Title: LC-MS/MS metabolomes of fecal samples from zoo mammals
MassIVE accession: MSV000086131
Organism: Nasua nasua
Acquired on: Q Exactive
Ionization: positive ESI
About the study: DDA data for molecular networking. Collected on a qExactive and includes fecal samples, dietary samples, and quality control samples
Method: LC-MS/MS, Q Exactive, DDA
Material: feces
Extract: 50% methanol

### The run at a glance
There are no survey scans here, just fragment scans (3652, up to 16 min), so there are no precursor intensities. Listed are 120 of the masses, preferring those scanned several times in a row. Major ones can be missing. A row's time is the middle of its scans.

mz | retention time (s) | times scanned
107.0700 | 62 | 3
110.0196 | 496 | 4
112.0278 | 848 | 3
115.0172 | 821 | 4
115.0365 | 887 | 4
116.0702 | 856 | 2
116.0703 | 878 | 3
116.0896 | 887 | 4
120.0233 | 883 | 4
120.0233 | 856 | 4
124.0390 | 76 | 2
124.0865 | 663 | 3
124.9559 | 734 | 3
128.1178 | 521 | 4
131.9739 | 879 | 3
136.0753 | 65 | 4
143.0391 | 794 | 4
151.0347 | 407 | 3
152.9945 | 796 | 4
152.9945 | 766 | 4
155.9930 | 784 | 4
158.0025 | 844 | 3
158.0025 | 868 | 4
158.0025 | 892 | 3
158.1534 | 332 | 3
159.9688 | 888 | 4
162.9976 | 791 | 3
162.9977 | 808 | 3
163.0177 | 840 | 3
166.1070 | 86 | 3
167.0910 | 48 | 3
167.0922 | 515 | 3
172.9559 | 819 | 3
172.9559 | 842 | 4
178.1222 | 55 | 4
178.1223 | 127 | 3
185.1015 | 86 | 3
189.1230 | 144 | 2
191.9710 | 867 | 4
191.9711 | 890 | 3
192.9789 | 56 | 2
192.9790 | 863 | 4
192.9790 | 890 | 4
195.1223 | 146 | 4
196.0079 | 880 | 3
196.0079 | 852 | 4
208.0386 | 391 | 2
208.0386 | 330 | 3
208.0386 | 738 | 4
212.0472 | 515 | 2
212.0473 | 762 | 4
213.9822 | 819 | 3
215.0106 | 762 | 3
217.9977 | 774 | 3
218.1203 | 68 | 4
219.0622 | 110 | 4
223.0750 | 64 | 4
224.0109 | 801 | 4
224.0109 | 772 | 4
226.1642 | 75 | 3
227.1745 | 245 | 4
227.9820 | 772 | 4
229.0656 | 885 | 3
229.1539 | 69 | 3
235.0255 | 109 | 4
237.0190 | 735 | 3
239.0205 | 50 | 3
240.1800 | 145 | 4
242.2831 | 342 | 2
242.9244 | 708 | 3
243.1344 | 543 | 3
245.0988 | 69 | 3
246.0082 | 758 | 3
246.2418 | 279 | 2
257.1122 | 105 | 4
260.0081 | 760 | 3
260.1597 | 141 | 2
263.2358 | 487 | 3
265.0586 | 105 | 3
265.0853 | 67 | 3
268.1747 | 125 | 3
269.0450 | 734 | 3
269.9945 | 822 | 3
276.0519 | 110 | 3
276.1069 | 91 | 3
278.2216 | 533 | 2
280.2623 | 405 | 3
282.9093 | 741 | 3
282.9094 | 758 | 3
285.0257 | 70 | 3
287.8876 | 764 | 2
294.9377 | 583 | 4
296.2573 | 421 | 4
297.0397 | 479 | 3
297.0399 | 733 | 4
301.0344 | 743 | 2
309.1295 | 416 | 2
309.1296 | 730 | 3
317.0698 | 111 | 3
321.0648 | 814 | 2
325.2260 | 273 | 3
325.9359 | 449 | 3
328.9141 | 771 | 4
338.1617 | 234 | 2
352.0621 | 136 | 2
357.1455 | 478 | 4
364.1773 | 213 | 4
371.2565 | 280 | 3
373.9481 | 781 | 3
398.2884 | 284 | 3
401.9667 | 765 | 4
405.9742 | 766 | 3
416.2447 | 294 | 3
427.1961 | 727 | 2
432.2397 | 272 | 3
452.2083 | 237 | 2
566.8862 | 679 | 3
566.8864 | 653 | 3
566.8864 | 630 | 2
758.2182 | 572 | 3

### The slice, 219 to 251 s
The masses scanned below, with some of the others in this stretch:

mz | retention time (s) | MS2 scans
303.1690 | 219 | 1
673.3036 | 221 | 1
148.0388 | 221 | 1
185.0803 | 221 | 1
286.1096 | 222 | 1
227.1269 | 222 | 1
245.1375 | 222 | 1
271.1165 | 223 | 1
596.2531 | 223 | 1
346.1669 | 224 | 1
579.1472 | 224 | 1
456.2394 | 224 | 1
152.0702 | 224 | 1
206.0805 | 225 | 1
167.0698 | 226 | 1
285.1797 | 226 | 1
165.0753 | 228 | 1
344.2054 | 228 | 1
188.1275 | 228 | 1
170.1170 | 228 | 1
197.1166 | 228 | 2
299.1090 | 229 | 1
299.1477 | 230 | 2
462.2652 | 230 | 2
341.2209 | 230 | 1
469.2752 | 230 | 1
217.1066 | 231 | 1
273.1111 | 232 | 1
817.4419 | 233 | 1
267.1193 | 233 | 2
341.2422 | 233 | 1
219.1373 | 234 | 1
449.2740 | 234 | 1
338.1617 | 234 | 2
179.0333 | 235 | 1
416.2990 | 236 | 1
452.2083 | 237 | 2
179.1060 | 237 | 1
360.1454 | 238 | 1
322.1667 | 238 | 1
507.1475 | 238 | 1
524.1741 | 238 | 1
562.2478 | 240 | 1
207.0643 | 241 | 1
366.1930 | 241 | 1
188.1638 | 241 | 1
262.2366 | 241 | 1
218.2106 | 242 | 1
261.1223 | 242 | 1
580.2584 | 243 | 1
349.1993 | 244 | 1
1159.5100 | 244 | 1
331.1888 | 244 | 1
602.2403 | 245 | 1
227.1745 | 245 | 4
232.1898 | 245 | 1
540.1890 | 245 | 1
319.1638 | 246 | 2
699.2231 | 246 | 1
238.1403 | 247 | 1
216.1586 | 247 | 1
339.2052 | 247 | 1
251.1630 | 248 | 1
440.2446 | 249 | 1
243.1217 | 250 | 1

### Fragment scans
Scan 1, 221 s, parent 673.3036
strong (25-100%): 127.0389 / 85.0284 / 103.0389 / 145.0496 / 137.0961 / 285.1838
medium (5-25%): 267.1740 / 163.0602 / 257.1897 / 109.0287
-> Low-mass fragments fit 145.0496 C6H9O4+, 137.0961 C9H13O+, 127.0389 C6H7O3+, 103.0389 C4H7O3+, 85.0284 C4H5O2+. No formula scored well. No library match.

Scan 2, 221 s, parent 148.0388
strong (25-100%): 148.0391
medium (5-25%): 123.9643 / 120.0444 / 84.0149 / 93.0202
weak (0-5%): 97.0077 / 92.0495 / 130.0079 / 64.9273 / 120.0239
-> Precursor loses CO to 120.0444. C8H6NO2+; most likely C8H5NO2 as [M+H]+. No structure assigned.

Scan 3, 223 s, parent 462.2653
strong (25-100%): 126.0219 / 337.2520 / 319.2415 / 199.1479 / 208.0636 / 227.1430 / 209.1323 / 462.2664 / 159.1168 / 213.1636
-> Best ion formula, uncertain: C26H40NO4S+. (p = 0.64)

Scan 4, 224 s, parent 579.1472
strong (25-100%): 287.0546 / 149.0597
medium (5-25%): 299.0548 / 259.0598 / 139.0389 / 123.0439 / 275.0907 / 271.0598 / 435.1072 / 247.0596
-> C30H27O12+; most likely C30H26O12 as [M+H]+. No structure assigned. (p = 0.96)

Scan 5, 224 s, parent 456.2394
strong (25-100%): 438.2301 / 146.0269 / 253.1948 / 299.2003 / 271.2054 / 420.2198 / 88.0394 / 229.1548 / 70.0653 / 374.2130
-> The ion is C23H38NO6S+. (p = 0.95)

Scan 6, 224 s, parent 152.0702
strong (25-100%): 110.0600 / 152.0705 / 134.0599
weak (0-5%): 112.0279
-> C8H10NO2+; most likely C8H9NO2 as [M+H]+. No structure assigned. (p = 0.96).
Structure candidates for C8H9NO2 [M+H]+, most likely first:
  Acetaminophen, CC(=O)Nc1ccc(O)cc1, p=0.44
  3-Acetamidophenol, CC(=O)Nc1cccc(O)c1, p=0.08
  N-(6-hydroxycyclohexa-1,2,5-trien-1-yl)acetamide, CC(=O)NC1=C=CCC=C1O, p=0.04
  something else, p=0.44

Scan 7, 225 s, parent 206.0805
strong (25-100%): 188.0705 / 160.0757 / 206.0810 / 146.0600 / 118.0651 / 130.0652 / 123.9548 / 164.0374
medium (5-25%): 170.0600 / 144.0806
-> Indolelactic acid, C11H11NO3, [M+H]+, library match (level 2). SMILES O=C(O)C(O)Cc1c[nH]c2ccccc12

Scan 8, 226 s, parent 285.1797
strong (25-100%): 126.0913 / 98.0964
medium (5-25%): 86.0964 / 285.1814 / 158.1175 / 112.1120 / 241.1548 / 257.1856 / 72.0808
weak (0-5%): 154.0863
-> The ion is C14H25N2O4+. (p = 0.99)

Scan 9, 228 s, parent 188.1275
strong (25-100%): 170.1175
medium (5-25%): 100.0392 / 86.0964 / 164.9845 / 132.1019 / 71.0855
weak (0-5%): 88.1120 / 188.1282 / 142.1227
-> C9H18NO3+; most likely C9H17NO3 as [M+H]+. No structure assigned. (p = 0.97).
Structure candidates for C9H17NO3 [M+H]+, most likely first:
  4-oxo-4-(pentylamino)butanoic acid, CCCCCNC(=O)CCC(=O)O, p=0.41
  something else, p=0.59

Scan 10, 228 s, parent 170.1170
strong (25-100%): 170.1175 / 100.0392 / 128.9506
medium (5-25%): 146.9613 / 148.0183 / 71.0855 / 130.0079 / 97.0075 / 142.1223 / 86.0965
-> The ion is C9H16NO2+.

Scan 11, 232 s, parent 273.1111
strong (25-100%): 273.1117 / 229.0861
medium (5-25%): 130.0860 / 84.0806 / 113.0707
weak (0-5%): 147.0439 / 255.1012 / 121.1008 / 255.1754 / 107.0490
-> Low-mass fragments fit 130.0860 C6H12NO2+, 121.1008 C9H13+, 113.0707 C5H9N2O+, 107.0490 C7H7O+, 84.0806 C5H10N+. No formula scored well. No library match.

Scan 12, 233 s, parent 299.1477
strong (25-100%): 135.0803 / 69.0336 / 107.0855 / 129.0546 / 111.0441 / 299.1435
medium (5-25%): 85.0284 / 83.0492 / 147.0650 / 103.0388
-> C15H23O6+; most likely C15H22O6 as [M+H]+. No structure assigned. (p = 0.98).
Structure candidates for C15H22O6 [M+H]+, most likely first:
  Cc1ccc(C2OCC(O)C(C(O)C(O)CO)O2)cc1C, p=0.14
  Cc1ccc(C2OC(CO)C(O)C(C(O)CO)O2)cc1C, p=0.11
  Cc1ccc(C2OCC(O)C(C(O)C(O)CO)O2)c(C)c1, p=0.05
  something else, p=0.70

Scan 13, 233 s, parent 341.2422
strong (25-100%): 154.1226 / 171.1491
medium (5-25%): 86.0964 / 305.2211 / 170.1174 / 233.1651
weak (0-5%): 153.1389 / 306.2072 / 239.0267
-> C18H33N2O4+; most likely C18H32N2O4 as [M+H]+. No structure assigned. (p = 0.87)

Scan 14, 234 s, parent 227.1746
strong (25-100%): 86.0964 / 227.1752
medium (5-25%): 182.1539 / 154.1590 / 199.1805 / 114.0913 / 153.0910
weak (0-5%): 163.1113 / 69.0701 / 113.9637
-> C12H23N2O2+; most likely C12H22N2O2 as [M+H]+. No structure assigned. (p = 0.96).
Structure candidates for C12H22N2O2 [M+H]+, most likely first:
  Cyclo(L-leucyl-leucyl), CC(C)CC1NC(=O)C(CC(C)C)NC1=O, p=0.51
  Cyclo-(Leu-Ile), CCC(C)C1N=C(O)C(CC(C)C)N=C1O, p=0.04
  something else, p=0.45

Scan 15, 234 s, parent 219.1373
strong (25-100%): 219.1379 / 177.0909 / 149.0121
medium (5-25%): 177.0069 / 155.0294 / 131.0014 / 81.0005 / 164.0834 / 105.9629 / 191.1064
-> Precursor loses C2H4 to 191.1064, C3H6 to 177.0909. Best ion formula, uncertain: C14H19O2+.

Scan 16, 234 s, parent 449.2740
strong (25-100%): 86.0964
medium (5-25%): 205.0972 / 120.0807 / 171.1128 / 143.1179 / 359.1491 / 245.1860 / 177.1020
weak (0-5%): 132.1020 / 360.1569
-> C23H37N4O5+; most likely C23H36N4O5 as [M+H]+. No structure assigned. (p = 0.98)

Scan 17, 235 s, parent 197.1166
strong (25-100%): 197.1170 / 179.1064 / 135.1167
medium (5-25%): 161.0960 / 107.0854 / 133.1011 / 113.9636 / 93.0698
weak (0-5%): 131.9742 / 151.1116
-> [M+H]+ of Loliolide (C11H16O3); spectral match. CC1(C)CC(O)CC2(C)OC(=O)C=C12

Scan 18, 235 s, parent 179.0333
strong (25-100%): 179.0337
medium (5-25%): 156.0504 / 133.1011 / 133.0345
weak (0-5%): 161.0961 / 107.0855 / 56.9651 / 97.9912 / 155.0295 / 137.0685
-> Best ion formula, uncertain: C9H7O4+. This spectrum alone may not be enough to confirm it.

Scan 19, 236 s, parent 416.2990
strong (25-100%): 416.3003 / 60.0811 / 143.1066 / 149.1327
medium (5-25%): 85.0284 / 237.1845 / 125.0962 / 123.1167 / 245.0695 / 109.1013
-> Lipid: CAR 15:1;O2 (C22H41NO6, [M+H]+).

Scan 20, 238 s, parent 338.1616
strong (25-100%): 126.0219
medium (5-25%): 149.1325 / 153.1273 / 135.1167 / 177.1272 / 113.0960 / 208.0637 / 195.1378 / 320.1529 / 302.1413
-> Best ion formula, uncertain: C14H28NO6S+. (p = 0.76)

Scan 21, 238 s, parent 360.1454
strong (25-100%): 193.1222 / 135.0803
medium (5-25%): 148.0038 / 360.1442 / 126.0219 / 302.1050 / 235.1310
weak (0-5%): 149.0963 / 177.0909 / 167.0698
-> Best ion formula, uncertain: C16H26NO6S+. Another ion of the same compound would help confirm this. (p = 0.66)

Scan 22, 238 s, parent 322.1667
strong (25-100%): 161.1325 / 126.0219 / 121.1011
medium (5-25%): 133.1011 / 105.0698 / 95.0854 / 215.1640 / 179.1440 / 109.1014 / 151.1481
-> C14H28NO5S+; most likely C14H27NO5S as [M+H]+. No structure assigned. (p = 0.95). Likely class: Fatty Acyls.
Structure candidates for C14H27NO5S [M+H]+, most likely first:
  CC(=O)CCCCCCCCCC(=O)NCCS(=O)(=O)O (in silico), p=0.17
  something else, p=0.83

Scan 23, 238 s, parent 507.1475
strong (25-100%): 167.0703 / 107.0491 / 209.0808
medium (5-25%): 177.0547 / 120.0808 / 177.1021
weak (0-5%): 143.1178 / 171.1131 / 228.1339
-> Best ion formula, uncertain: C24H27O12+. (p = 0.82)

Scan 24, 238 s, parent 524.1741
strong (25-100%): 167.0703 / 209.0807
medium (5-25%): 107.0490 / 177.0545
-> Best ion formula, uncertain: C24H30NO12+. (p = 0.62)

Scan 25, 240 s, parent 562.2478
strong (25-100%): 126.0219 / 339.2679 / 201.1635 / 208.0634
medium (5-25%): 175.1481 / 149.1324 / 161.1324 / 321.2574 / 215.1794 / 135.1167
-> The ion is C26H44NO8S2+. (p = 1.00)

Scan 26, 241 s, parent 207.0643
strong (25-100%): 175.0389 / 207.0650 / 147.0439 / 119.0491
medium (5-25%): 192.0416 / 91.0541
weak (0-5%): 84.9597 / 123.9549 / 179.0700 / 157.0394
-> [M+H-H2O]+, C11H12O5, COc1cc(C=CC(=O)O)cc(OC)c1O, Sinapic acid [level 2]

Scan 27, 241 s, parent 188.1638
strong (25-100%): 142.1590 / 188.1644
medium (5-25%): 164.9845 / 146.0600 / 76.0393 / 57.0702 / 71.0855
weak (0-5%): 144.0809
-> C10H22NO2+; most likely C10H21NO2 as [M+H]+. No structure assigned. (p = 0.98).
Structure candidates for C10H21NO2 [M+H]+, most likely first:
  2-(octylamino)acetic acid, CCCCCCCCNCC(=O)O, p=0.24
  something else, p=0.76

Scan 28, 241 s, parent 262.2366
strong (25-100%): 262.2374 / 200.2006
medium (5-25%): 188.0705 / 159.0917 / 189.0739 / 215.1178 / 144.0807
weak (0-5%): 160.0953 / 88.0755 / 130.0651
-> [M+H]+ of C14H31NO3, probably 2-[2-(2-hydroxyethoxy)ethyl-octylamino]ethanol, CCCCCCCCN(CCO)CCOCCO.

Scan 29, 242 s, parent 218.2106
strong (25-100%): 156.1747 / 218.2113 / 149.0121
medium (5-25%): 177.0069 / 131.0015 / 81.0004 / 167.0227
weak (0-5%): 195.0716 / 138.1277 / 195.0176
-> C12H28NO2+; most likely C12H27NO2 as [M+H]+. No structure assigned. (p = 0.98).
Structure candidates for C12H27NO2 [M+H]+, most likely first:
  2-[2-(octylamino)ethoxy]ethanol, CCCCCCCCNCCOCCO, p=0.29
  something else, p=0.71

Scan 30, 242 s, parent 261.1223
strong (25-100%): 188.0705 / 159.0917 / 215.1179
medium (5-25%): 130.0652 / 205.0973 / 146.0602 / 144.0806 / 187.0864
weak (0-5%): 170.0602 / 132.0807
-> C14H17N2O3+; most likely C14H16N2O3 as [M+H]+. No structure assigned. (p = 1.00).
Structure candidates for C14H16N2O3 [M+H]+, most likely first:
  3-(1H-indol-3-yl)-2-(propanoylamino)propanoic acid, CCC(=O)NC(Cc1c[nH]c2ccccc12)C(=O)O (in silico), p=0.12
  something else, p=0.88

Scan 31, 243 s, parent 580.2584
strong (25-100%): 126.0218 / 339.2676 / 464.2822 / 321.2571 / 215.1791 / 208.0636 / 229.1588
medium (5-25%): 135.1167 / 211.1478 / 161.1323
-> Level 3: C26H45NO9S2 | [M+H]+ | CC(CCC(=O)NCCS(=O)(=O)O)C1CCC2C3CCC4CC(OS(=O)(=O)O)CCC4(C)C3CC(O)C12C or isomer

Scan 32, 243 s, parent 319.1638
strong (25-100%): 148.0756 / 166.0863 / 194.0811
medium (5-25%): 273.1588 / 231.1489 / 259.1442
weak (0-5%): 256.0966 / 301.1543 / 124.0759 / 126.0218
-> C17H23N2O4+; most likely C17H22N2O4 as [M+H]+. No structure assigned. (p = 0.95)

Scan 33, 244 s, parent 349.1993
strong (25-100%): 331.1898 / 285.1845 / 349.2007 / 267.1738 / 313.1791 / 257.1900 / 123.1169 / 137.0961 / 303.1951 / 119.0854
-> The ion is C20H29O5+. (p = 1.00)

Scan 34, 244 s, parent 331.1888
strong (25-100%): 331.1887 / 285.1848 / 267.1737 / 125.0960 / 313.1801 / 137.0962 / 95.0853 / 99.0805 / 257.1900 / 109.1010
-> The ion is C20H27O4+. (p = 0.99)

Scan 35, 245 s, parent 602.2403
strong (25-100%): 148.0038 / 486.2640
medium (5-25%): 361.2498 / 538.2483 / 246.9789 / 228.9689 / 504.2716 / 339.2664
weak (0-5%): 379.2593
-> Elutes with scan 31, and the two masses fit one molecule, C26H45NO9S2, as [M+H]+ there and [M+Na]+ here. Level 3: C26H45NO9S2 | [M+Na]+ | CC(CCC(=O)NCCS(=O)(=O)O)C1CCC2C3CCC4CC(OS(=O)(=O)O)CCC4(C)C3CC(O)C12C or isomer Ambiguous: CC(CCC(=O)NCCS(=O)(=O)O)C1CCC2C3C(O)CC4CC(OS(=O)(=O)O)CCC4(C)C3CCC12C fits too.

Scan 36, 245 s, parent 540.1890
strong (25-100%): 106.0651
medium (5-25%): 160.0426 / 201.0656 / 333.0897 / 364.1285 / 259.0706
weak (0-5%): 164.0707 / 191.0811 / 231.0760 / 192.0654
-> C26H30N5O6S+; most likely C26H29N5O6S as [M+H]+. No structure assigned. (p = 0.97)

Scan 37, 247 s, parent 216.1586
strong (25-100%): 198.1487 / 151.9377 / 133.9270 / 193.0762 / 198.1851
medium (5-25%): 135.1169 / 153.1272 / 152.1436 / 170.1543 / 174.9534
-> Precursor loses H2O to 198.1487, CH2O2 to 170.1543, CH2O2 + H2O to 152.1436. C11H22NO3+; most likely C11H21NO3 as [M+H]+. No structure assigned.

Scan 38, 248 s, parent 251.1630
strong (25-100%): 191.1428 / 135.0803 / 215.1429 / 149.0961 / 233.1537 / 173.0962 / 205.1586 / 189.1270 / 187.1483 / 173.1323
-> The ion is C15H23O3+. (p = 1.00)

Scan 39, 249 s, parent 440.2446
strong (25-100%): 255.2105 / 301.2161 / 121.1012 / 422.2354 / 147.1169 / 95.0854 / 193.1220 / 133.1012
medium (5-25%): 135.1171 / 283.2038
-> The ion is C23H38NO5S+. (p = 1.00)

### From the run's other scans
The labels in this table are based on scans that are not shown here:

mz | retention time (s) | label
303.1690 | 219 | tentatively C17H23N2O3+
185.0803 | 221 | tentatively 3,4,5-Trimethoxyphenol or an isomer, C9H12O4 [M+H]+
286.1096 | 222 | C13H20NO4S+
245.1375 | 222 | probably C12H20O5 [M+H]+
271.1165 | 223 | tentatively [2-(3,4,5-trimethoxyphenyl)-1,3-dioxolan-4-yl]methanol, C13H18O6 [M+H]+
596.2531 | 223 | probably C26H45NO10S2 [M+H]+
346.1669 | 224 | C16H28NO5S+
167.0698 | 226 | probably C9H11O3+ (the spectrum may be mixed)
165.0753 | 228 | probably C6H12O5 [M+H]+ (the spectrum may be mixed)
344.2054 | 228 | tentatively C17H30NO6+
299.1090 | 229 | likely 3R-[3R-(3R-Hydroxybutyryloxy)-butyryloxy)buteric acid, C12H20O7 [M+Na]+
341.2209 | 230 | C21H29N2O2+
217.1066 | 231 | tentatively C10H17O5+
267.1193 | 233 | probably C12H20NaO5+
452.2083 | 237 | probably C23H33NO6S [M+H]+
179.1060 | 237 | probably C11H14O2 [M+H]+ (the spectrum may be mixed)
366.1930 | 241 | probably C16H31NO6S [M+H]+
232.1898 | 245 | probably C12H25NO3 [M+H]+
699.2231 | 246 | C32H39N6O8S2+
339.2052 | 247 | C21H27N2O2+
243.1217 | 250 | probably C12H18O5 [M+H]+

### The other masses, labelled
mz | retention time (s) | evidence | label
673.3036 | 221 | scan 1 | unknown
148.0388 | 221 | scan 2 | probably C8H5NO2 [M+H]+
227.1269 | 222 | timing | probably [M+H-H2O]+ of the molecule that gives 245.1375 (C12H20O5)
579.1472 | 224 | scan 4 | probably C30H26O12 [M+H]+
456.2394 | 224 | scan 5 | C23H38NO6S+
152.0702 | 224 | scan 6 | probably C8H9NO2 [M+H]+
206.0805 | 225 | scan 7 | putatively Indolelactic acid, C11H11NO3 [M+H]+
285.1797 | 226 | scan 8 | C14H25N2O4+
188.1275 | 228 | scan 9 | probably C9H17NO3 [M+H]+
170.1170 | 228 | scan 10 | probably C9H16NO2+
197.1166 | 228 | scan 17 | putatively Loliolide, C11H16O3 [M+H]+
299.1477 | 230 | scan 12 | probably C15H22O6 [M+H]+
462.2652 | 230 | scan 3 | tentatively C26H40NO4S+
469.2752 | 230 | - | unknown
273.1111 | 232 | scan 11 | unknown
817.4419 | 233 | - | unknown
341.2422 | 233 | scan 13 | probably C18H32N2O4 [M+H]+
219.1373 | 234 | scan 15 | tentatively C14H19O2+
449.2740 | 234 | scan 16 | probably C23H36N4O5 [M+H]+
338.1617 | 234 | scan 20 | tentatively C14H28NO6S+
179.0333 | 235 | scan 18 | tentatively C9H7O4+
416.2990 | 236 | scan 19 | CAR 15:1;O2, C22H41NO6 [M+H]+
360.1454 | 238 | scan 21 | tentatively C16H26NO6S+
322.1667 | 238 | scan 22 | probably C14H27NO5S [M+H]+
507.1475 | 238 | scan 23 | tentatively C24H27O12+
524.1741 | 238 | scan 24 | tentatively C24H30NO12+
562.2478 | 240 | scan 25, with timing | probably [M+H-H2O]+ of the molecule that gives 580.2584 (C26H45NO9S2)
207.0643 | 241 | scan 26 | putatively Sinapic acid, C11H12O5 [M+H-H2O]+
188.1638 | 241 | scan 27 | probably C10H21NO2 [M+H]+
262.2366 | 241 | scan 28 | likely 2-[2-(2-hydroxyethoxy)ethyl-octylamino]ethanol, C14H31NO3 [M+H]+, usually a lab contaminant
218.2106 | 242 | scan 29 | probably C12H27NO2 [M+H]+
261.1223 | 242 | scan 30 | probably C14H16N2O3 [M+H]+
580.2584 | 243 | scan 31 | tentatively CC(CCC(=O)NCCS(=O)(=O)O)C1CCC2C3CCC4CC(OS(=O)(=O)O)CCC4(C)C3CC(O)C12C or an isomer, C26H45NO9S2 [M+H]+
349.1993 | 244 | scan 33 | C20H29O5+
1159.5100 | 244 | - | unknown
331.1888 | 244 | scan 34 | C20H27O4+
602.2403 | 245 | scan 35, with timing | probably [M+Na]+ of the molecule that gives 580.2584 (C26H45NO9S2)
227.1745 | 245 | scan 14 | probably C12H22N2O2 [M+H]+
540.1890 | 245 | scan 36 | probably C26H29N5O6S [M+H]+
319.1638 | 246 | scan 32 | probably C17H22N2O4 [M+H]+
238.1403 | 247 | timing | probably [M+Na]+ of the molecule that gives 216.1586 (C11H21NO3)
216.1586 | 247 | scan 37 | probably C11H21NO3 [M+H]+
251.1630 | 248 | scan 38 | C15H23O3+
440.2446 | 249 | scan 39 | C23H38NO5S+

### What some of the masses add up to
- At 222 s, 2 masses probably come from one molecule, C12H20O5: 245.1375 [M+H]+ and 227.1269 [M+H-H2O]+.
- At 243 s, 3 masses probably come from one molecule, tentatively CC(CCC(=O)NCCS(=O)(=O)O)C1CCC2C3CCC4CC(OS(=O)(=O)O)CCC4(C)C3CC(O)C12C or an isomer (C26H45NO9S2): 580.2584 [M+H]+, 602.2403 [M+Na]+ and 562.2478 [M+H-H2O]+.
- At 247 s, 2 masses probably come from one molecule, C11H21NO3: 216.1586 [M+H]+ and 238.1403 [M+Na]+.